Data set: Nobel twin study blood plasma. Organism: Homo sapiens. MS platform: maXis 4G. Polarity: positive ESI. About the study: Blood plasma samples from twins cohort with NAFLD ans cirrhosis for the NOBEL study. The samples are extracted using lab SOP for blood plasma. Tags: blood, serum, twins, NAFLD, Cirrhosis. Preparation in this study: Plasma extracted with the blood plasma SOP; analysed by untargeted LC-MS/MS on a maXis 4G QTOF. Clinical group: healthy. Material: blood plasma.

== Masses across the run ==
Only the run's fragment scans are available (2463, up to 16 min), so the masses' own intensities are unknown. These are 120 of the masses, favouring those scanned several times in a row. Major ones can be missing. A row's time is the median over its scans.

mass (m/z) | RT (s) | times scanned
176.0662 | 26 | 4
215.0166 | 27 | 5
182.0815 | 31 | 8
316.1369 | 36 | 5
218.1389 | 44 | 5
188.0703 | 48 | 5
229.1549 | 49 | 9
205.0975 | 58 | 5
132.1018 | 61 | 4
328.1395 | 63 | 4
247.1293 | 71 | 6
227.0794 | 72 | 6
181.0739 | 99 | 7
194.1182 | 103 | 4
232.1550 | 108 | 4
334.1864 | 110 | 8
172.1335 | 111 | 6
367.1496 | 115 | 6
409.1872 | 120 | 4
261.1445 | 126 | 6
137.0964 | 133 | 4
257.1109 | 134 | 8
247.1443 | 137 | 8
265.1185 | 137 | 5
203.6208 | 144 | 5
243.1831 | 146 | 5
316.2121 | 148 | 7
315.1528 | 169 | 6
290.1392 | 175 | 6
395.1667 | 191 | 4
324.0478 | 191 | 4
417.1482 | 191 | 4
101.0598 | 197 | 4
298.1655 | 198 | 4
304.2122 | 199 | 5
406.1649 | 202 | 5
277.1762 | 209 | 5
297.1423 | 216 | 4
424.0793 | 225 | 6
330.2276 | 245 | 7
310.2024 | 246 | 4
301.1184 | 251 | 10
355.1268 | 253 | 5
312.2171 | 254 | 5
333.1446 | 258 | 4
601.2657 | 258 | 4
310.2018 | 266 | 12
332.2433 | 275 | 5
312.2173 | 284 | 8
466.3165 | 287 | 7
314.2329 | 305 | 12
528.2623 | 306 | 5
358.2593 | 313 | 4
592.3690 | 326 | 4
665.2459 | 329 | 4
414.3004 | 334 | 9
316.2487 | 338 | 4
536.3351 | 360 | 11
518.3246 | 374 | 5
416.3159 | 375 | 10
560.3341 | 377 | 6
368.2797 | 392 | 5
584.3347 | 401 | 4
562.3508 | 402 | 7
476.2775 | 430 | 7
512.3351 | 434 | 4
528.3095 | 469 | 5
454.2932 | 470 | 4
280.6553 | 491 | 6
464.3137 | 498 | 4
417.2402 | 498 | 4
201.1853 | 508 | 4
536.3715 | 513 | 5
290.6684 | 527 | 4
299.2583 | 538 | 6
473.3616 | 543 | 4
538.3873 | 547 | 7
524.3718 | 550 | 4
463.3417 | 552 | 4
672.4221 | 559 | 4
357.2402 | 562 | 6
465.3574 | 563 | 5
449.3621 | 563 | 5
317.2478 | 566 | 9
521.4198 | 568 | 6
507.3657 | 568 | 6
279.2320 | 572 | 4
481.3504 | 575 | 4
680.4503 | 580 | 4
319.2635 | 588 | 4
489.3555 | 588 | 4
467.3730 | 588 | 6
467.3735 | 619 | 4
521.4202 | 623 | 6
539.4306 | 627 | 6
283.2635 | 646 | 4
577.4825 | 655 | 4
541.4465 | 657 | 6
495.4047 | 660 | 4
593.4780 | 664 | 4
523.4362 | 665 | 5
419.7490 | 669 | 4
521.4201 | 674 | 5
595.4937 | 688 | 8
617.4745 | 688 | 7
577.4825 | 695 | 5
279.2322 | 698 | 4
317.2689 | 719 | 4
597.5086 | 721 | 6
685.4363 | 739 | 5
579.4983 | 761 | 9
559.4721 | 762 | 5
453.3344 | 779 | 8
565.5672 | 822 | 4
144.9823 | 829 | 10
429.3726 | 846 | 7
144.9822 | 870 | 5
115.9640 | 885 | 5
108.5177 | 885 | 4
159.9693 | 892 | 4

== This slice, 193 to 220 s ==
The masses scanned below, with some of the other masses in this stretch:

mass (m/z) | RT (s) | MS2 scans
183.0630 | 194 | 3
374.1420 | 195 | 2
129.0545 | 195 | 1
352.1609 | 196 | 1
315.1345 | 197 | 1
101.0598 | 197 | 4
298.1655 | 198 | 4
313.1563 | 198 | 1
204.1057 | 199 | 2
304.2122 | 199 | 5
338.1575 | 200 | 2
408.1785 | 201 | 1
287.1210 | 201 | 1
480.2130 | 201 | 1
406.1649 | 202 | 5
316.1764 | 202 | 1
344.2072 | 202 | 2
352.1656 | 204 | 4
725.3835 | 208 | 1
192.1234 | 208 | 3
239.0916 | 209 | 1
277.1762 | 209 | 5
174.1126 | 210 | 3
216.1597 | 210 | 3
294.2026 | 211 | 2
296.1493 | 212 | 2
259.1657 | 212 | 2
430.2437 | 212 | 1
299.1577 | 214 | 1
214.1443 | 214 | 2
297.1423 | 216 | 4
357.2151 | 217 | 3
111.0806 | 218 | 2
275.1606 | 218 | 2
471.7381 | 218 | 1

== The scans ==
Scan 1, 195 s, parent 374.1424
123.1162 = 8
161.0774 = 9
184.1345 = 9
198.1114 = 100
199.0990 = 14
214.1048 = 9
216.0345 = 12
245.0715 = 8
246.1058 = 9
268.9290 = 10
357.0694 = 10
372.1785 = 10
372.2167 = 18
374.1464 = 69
Precursor loses C6H8O6 to 198.1114.

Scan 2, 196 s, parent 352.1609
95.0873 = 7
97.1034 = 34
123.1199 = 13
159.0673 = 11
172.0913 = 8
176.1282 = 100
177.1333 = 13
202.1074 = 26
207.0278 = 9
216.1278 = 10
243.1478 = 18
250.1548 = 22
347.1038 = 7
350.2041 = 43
Precursor loses C6H8O6 to 176.1282.

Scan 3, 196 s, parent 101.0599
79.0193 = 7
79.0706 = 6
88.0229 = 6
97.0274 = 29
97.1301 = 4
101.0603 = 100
Ion formula probably C5H9O2+.

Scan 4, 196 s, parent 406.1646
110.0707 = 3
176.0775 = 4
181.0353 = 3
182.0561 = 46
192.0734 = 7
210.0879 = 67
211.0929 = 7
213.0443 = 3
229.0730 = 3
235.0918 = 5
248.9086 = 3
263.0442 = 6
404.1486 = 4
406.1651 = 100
Ion formula probably C19H25ClN5O3+. Confidence 0.57.
Peak assignments:
- 110.0707 = C5H8N3+
- 181.0353 = C6H5N4O3+
- 182.0561 = C7H8N3O3+
- 210.0879 = C9H12N3O3+
- 229.0730 = C11H9N4O2+
- 406.1651 = C19H25ClN5O3+ (precursor)

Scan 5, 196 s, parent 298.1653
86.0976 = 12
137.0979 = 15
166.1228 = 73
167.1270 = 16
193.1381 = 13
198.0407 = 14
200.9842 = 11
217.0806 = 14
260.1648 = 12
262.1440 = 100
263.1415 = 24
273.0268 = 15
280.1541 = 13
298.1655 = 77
Likely formula C15H23NO5 ([M+H]+, ion C15H24NO5+). Confidence 0.82.
Peak assignments:
- 166.1228 = C10H16NO+
- 198.0407 = C8H8NO5+
- 262.1440 = C15H20NO3+ (loss of 2 H2O)
- 280.1541 = C15H22NO4+ (loss of H2O)
- 298.1655 = C15H24NO5+ (precursor)
Chance of each structure for C15H23NO5 [M+H]+:
- Streptovitacin A, CC1CC(C)(O)CC(C(O)CC2CC(=O)N=C(O)C2)C1=O (38%)
- something else (62%)

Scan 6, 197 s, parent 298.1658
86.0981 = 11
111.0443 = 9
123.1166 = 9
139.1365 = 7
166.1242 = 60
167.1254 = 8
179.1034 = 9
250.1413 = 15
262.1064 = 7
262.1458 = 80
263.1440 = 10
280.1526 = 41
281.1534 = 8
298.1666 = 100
Composition C15H24NO5+; not identified further. A better scan would help confirm this.

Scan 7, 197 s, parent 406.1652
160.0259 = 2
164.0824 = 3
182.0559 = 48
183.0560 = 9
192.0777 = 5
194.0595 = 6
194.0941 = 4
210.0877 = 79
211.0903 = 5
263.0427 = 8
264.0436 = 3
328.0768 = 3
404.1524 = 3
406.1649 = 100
Ion formula probably C19H25ClN5O3+. Confidence 0.57.
Peak assignments:
- 182.0559 = C7H8N3O3+
- 183.0560 = C11H7N2O+
- 192.0777 = C9H10N3O2+
- 194.0595 = C13H8NO+
- 194.0941 = C8H17ClNO2+
- 210.0877 = C9H12N3O3+
- 406.1649 = C19H25ClN5O3+ (precursor)

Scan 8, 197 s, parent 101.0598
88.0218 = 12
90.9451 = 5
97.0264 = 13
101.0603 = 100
Ion formula probably C5H9O2+. A better scan would help confirm this.

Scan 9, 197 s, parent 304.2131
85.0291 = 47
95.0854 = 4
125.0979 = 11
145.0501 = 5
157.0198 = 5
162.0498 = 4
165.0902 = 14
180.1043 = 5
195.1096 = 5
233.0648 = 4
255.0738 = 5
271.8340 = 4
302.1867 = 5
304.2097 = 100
Small ions: 145.0501 C6H9O4+, 95.0854 C7H11+, 85.0291 C4H5O2+.

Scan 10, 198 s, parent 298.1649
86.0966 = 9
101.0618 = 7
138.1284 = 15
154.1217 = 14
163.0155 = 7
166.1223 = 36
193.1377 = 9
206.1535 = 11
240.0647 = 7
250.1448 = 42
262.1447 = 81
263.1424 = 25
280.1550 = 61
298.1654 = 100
Composition C15H24NO5+; not identified further. Confidence 0.93.
Peak assignments:
- 86.0966 = C5H12N+
- 138.1284 = C9H16N+
- 166.1223 = C10H16NO+
- 206.1535 = C13H20NO+ (loss of C2H4O4)
- 250.1448 = C14H20NO3+ (loss of CH4O2)
- 262.1447 = C15H20NO3+ (loss of 2 H2O)
- 280.1550 = C15H22NO4+ (loss of H2O)
- 298.1654 = C15H24NO5+ (precursor)

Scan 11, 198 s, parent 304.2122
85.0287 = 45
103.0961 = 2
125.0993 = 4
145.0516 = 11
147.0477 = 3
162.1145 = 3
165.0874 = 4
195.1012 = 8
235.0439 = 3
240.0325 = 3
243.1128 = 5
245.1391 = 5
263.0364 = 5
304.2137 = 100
Composition C15H30NO5+; not identified further. Confidence 0.96.
Peak assignments:
- 85.0287 = C4H5O2+
- 245.1391 = C12H21O5+ (loss of C3H9N)
- 304.2137 = C15H30NO5+ (precursor)

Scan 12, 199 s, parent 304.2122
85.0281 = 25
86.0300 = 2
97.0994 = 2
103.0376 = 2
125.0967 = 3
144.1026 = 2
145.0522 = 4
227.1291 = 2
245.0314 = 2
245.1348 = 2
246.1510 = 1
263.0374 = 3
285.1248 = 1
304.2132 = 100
Lipid: CAR 8:0;O (C15H29NO5, [M+H]+). The places of the oxygens and of any double bond are not determined.
Peak assignments:
- 85.0281 = C4H5O2+
- 125.0967 = C8H13O+
- 144.1026 = C7H14NO2+
- 304.2132 = C15H30NO5+ (precursor)

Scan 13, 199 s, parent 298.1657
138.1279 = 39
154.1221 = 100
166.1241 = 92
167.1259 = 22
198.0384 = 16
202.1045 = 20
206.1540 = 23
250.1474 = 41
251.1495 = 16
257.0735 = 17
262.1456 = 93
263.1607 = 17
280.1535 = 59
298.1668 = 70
Composition C15H24NO5+; not identified further. A better scan would help confirm this.

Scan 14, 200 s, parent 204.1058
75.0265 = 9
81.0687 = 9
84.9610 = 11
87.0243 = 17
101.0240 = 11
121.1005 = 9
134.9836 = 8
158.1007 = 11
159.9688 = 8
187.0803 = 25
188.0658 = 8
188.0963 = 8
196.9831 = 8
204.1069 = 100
Ion formula probably C9H18NO2S+. A better scan would help confirm this.

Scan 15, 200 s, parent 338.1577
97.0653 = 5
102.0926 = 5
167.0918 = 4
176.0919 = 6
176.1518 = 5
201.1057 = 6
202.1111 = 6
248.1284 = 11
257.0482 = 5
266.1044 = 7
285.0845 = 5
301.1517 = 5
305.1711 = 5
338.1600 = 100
Small ions: 167.0918 C6H15O5+, 97.0653 C6H9O+.

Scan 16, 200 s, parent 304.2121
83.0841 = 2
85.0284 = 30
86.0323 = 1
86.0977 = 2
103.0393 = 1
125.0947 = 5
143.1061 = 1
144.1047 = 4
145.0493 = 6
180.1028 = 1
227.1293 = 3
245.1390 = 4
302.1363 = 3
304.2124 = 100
Composition C15H30NO5+; not identified further. A better scan would help confirm this. Confidence 0.94.
Peak assignments:
- 85.0284 = C4H5O2+
- 143.1061 = C8H15O2+
- 145.0493 = C6H9O4+
- 245.1390 = C12H21O5+ (loss of C3H9N)
- 304.2124 = C15H30NO5+ (precursor)

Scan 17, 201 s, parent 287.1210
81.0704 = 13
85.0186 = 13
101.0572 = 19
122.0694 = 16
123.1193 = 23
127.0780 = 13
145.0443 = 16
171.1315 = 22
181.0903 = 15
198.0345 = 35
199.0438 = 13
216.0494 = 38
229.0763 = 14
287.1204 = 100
Small ions: 81.0704 C6H9+.

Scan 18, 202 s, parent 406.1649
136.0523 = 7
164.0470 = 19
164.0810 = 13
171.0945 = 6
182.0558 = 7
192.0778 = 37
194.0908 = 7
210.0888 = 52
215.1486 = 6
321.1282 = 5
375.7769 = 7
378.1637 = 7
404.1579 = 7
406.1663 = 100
No confident match or formula.

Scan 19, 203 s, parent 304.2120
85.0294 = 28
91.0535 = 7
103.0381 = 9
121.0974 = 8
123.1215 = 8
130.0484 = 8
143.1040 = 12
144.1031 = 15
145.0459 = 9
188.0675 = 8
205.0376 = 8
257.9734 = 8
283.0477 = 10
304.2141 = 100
Fragments are those of a acylcarnitine. Mass fits CAR 8:0;O, C15H29NO5, as [M+H]+.
Peak assignments:
- 85.0294 = C4H5O2+
- 91.0535 = C7H7+
- 304.2141 = C15H30NO5+ (precursor)

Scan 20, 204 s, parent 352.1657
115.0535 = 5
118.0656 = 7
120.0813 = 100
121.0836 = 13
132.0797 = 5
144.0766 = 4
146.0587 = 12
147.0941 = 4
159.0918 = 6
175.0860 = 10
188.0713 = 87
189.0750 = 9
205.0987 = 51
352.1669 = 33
Tentatively H-phe-trp-oh, NC(Cc1ccccc1)C(=O)NC(Cc1c[nH]c2ccccc12)C(=O)O or a related isomer (C20H21N3O3, [M+H]+). A better scan would help confirm this. Confidence 0.69.
Peak assignments:
- 115.0535 = C9H7+
- 118.0656 = C8H8N+
- 120.0813 = C8H10N+
- 159.0918 = C10H11N2+
- 175.0860 = C10H11N2O+
- 188.0713 = C11H10NO2+
- 352.1669 = C20H22N3O3+ (precursor)
Chance of each structure for C20H21N3O3 [M+H]+:
- H-phe-trp-oh, NC(Cc1ccccc1)C(=O)NC(Cc1c[nH]c2ccccc12)C(=O)O (39%)
- something else (61%)

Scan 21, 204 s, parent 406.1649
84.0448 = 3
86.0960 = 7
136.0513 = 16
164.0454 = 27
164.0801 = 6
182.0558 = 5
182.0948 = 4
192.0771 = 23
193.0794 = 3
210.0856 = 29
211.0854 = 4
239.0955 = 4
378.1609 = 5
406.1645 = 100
Ion formula probably C19H25ClN5O3+. Confidence 0.58.
Peak assignments:
- 84.0448 = C4H6NO+
- 86.0960 = C5H12N+
- 136.0513 = C6H6N3O+
- 164.0454 = C7H6N3O2+
- 182.0558 = C7H8N3O3+
- 182.0948 = C7H17ClNO2+
- 192.0771 = C9H10N3O2+
- 239.0955 = C12H16ClN2O+
- 406.1645 = C19H25ClN5O3+ (precursor)

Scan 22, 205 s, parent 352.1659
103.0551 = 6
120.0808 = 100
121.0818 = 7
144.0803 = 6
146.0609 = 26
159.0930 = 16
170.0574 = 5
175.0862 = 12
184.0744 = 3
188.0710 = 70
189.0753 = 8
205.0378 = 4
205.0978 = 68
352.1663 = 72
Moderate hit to H-phe-trp-oh, NC(Cc1ccccc1)C(=O)NC(Cc1c[nH]c2ccccc12)C(=O)O; C20H21N3O3 as [M+H]+. The formula is firmer than the structure.
Peak assignments:
- 103.0551 = C8H7+
- 120.0808 = C8H10N+
- 146.0609 = C9H8NO+
- 175.0862 = C10H11N2O+
- 188.0710 = C11H10NO2+
- 205.0978 = C11H13N2O2+
- 352.1663 = C20H22N3O3+ (precursor)

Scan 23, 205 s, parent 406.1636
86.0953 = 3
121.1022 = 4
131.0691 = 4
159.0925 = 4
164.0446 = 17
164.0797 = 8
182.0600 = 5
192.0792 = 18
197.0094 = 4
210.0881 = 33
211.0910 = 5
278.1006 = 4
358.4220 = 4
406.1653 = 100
Ion formula probably C19H25ClN5O3+. Confidence 0.58.
Peak assignments:
- 121.1022 = C9H13+
- 159.0925 = C10H11N2+
- 182.0600 = C12H8NO+
- 192.0792 = C8H15ClNO2+
- 197.0094 = C6H4ClN5O+•
- 210.0881 = C9H12N3O3+
- 406.1653 = C19H25ClN5O3+ (precursor)
Chance of each structure for C19H24ClN5O3 [M+H]+:
- O=c1n(CCCN2CCN(c3cccc(Cl)c3)CC2)nc2n1C=CC(O)C2O (20%)
- something else (80%)

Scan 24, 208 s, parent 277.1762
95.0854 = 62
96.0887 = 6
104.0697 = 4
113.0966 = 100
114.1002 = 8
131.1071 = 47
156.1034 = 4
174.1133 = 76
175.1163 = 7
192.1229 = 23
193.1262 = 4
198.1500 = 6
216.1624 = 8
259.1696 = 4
[M+H]+ of C12H24N2O5; best candidate, uncertain: CC(O)CC(C)(COC(N)=O)COC(=O)NC(C)C. Confidence 0.54.
Peak assignments:
- 95.0854 = C7H11+
- 113.0966 = C7H13O+
- 131.1071 = C7H15O2+
- 174.1133 = C8H16NO3+
- 192.1229 = C8H18NO4+ (loss of C4H7NO)
- 198.1500 = C11H20NO2+ (loss of CH5NO3)
Chance of each structure for C12H24N2O5 [M+H]+:
- CC(O)CC(C)(COC(N)=O)COC(=O)NC(C)C (54%)
- CCCNC(=O)OCC(C)(COC(N)=O)CC(C)O (in silico) (3%)
- something else (43%)

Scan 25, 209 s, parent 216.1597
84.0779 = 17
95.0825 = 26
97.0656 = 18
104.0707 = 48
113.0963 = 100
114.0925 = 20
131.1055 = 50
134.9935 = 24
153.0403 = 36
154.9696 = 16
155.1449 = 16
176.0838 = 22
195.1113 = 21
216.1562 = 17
Likely formula C11H21NO3 ([M+H]+, ion C11H22NO3+).

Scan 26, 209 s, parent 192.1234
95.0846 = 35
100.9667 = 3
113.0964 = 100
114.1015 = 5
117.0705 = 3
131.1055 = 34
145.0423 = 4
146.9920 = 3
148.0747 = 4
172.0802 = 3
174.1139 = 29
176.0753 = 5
Ion formula probably C8H18NO4+. A better scan would help confirm this. Confidence 0.86.
Peak assignments:
- 113.0964 = C7H13O+ (loss of CH5NO3)

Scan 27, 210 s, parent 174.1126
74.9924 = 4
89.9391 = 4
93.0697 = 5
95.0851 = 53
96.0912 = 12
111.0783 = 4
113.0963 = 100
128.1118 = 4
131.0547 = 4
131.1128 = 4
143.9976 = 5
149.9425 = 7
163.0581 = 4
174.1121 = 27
Composition C8H16NO3+; not identified further. Confidence 0.99.
Peak assignments:
- 93.0697 = C7H9+
- 95.0851 = C7H11+ (loss of CH5NO3)
- 113.0963 = C7H13O+ (loss of CH3NO2)
- 174.1121 = C8H16NO3+ (precursor)

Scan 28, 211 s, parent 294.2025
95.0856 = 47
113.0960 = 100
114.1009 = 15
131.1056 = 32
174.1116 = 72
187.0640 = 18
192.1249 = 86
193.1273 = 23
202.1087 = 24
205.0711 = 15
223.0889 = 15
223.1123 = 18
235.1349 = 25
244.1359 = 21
Appears at about the same time as scan 24, and together they fit one molecule, C12H24N2O5, as [M+H]+ there and [M+NH4]+ here. The ion is then C12H28N3O5+.

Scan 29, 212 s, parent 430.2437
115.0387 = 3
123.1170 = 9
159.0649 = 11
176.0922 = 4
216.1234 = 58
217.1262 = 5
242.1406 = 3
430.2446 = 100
Likely formula C21H35NO8 ([M+H]+, ion C21H36NO8+). Confidence 0.98.
Peak assignments:
- 115.0387 = C5H7O3+
- 123.1170 = C9H15+
- 159.0649 = C7H11O4+
- 176.0922 = C7H14NO4+
- 216.1234 = C10H18NO4+
- 430.2446 = C21H36NO8+ (precursor)
Chance of each structure for C21H35NO8 [M+H]+:
- COC(=O)CCC(=O)OCCN1C(C)(C)CC(OC(=O)CCC(=O)OC)CC1(C)C (55%)
- something else (45%)

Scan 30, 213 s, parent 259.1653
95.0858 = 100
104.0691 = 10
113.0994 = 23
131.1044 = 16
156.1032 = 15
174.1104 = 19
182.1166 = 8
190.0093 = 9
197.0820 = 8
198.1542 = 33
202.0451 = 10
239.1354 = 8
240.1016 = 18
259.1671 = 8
Elutes with scan 24, and the two masses fit one molecule, C12H24N2O5, as [M+H]+ there and [M+H-H2O]+ here. That would make the ion C12H23N2O4+.

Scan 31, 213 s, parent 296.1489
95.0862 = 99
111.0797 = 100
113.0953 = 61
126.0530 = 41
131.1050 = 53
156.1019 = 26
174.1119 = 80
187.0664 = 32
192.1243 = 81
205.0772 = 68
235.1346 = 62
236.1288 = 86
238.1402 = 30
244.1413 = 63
Ion formula probably C15H22NO5+.

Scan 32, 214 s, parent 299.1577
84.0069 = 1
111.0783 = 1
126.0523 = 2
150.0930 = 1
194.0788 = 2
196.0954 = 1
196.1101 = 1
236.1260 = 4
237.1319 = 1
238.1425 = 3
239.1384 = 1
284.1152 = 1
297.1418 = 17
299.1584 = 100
Elutes with scan 24, and the two masses fit one molecule, C12H24N2O5, as [M+H]+ there and [M+Na]+ here. That would make the ion C12H24N2NaO5+.

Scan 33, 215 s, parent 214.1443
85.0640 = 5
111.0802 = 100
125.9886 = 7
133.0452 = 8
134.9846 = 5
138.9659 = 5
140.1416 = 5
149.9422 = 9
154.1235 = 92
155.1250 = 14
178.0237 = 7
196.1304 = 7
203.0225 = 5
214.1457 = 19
Likely formula C11H19NO3 ([M+H]+, ion C11H20NO3+). Confidence 0.79.
Peak assignments:
- 85.0640 = C5H9O+
- 111.0802 = C7H11O+
- 154.1235 = C9H16NO+ (loss of C2H4O2)
- 214.1457 = C11H20NO3+ (precursor)

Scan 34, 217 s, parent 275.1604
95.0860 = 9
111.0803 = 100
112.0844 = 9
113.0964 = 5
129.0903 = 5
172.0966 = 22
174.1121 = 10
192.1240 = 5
Likely formula C12H22N2O5 ([M+H]+, ion C12H23N2O5+). Another ion of the same compound would help confirm this. Confidence 0.76.
Peak assignments:
- 95.0860 = C7H11+
- 111.0803 = C7H11O+
- 113.0964 = C7H13O+
- 129.0903 = C7H13O2+
- 172.0966 = C8H14NO3+
- 174.1121 = C8H16NO3+
- 192.1240 = C8H18NO4+ (loss of C4H5NO)

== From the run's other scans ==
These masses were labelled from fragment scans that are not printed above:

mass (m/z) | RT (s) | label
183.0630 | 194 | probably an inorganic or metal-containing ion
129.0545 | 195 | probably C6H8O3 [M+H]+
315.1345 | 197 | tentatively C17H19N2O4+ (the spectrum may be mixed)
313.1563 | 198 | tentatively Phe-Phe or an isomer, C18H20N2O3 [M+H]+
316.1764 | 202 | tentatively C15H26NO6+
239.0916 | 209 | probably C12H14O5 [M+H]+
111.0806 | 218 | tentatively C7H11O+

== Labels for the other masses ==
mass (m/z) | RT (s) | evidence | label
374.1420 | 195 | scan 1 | unknown
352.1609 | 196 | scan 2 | unknown
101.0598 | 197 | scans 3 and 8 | tentatively C5H9O2+
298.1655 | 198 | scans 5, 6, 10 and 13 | probably C15H23NO5 [M+H]+
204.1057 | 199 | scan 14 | tentatively C9H18NO2S+
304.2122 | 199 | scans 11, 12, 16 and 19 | CAR 8:0;O, C15H29NO5 [M+H]+
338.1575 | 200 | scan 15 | unknown
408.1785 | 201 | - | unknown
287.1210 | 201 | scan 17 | unknown
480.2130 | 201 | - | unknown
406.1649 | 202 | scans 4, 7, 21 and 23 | tentatively C19H25ClN5O3+
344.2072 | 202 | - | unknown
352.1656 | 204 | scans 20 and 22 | tentatively H-phe-trp-oh or an isomer, C20H21N3O3 [M+H]+
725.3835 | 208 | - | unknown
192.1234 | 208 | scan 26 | tentatively C8H18NO4+
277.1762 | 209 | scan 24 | tentatively CC(O)CC(C)(COC(N)=O)COC(=O)NC(C)C, C12H24N2O5 [M+H]+
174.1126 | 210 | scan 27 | C8H16NO3+
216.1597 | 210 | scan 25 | probably C11H21NO3 [M+H]+
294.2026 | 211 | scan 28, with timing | probably [M+NH4]+ of the molecule that gives 277.1762 (tentatively CC(O)CC(C)(COC(N)=O)COC(=O)NC(C)C)
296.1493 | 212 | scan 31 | tentatively C15H22NO5+
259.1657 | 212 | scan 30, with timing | probably [M+H-H2O]+ of the molecule that gives 277.1762 (tentatively CC(O)CC(C)(COC(N)=O)COC(=O)NC(C)C)
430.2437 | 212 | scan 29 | probably C21H35NO8 [M+H]+
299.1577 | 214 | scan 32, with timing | probably [M+Na]+ of the molecule that gives 277.1762 (tentatively CC(O)CC(C)(COC(N)=O)COC(=O)NC(C)C)
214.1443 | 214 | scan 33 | probably C11H19NO3 [M+H]+
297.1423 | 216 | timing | probably [M+Na]+ of the molecule that gives 275.1606 (C12H22N2O5)
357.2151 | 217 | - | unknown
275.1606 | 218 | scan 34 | probably C12H22N2O5 [M+H]+
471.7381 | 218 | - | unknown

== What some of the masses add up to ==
- At 209 s, 4 masses probably come from one molecule, tentatively CC(O)CC(C)(COC(N)=O)COC(=O)NC(C)C (C12H24N2O5): 277.1762 [M+H]+, 299.1577 [M+Na]+, 294.2026 [M+NH4]+ and 259.1657 [M+H-H2O]+.
- At 218 s, 2 masses probably come from one molecule, C12H22N2O5: 275.1606 [M+H]+ and 297.1423 [M+Na]+.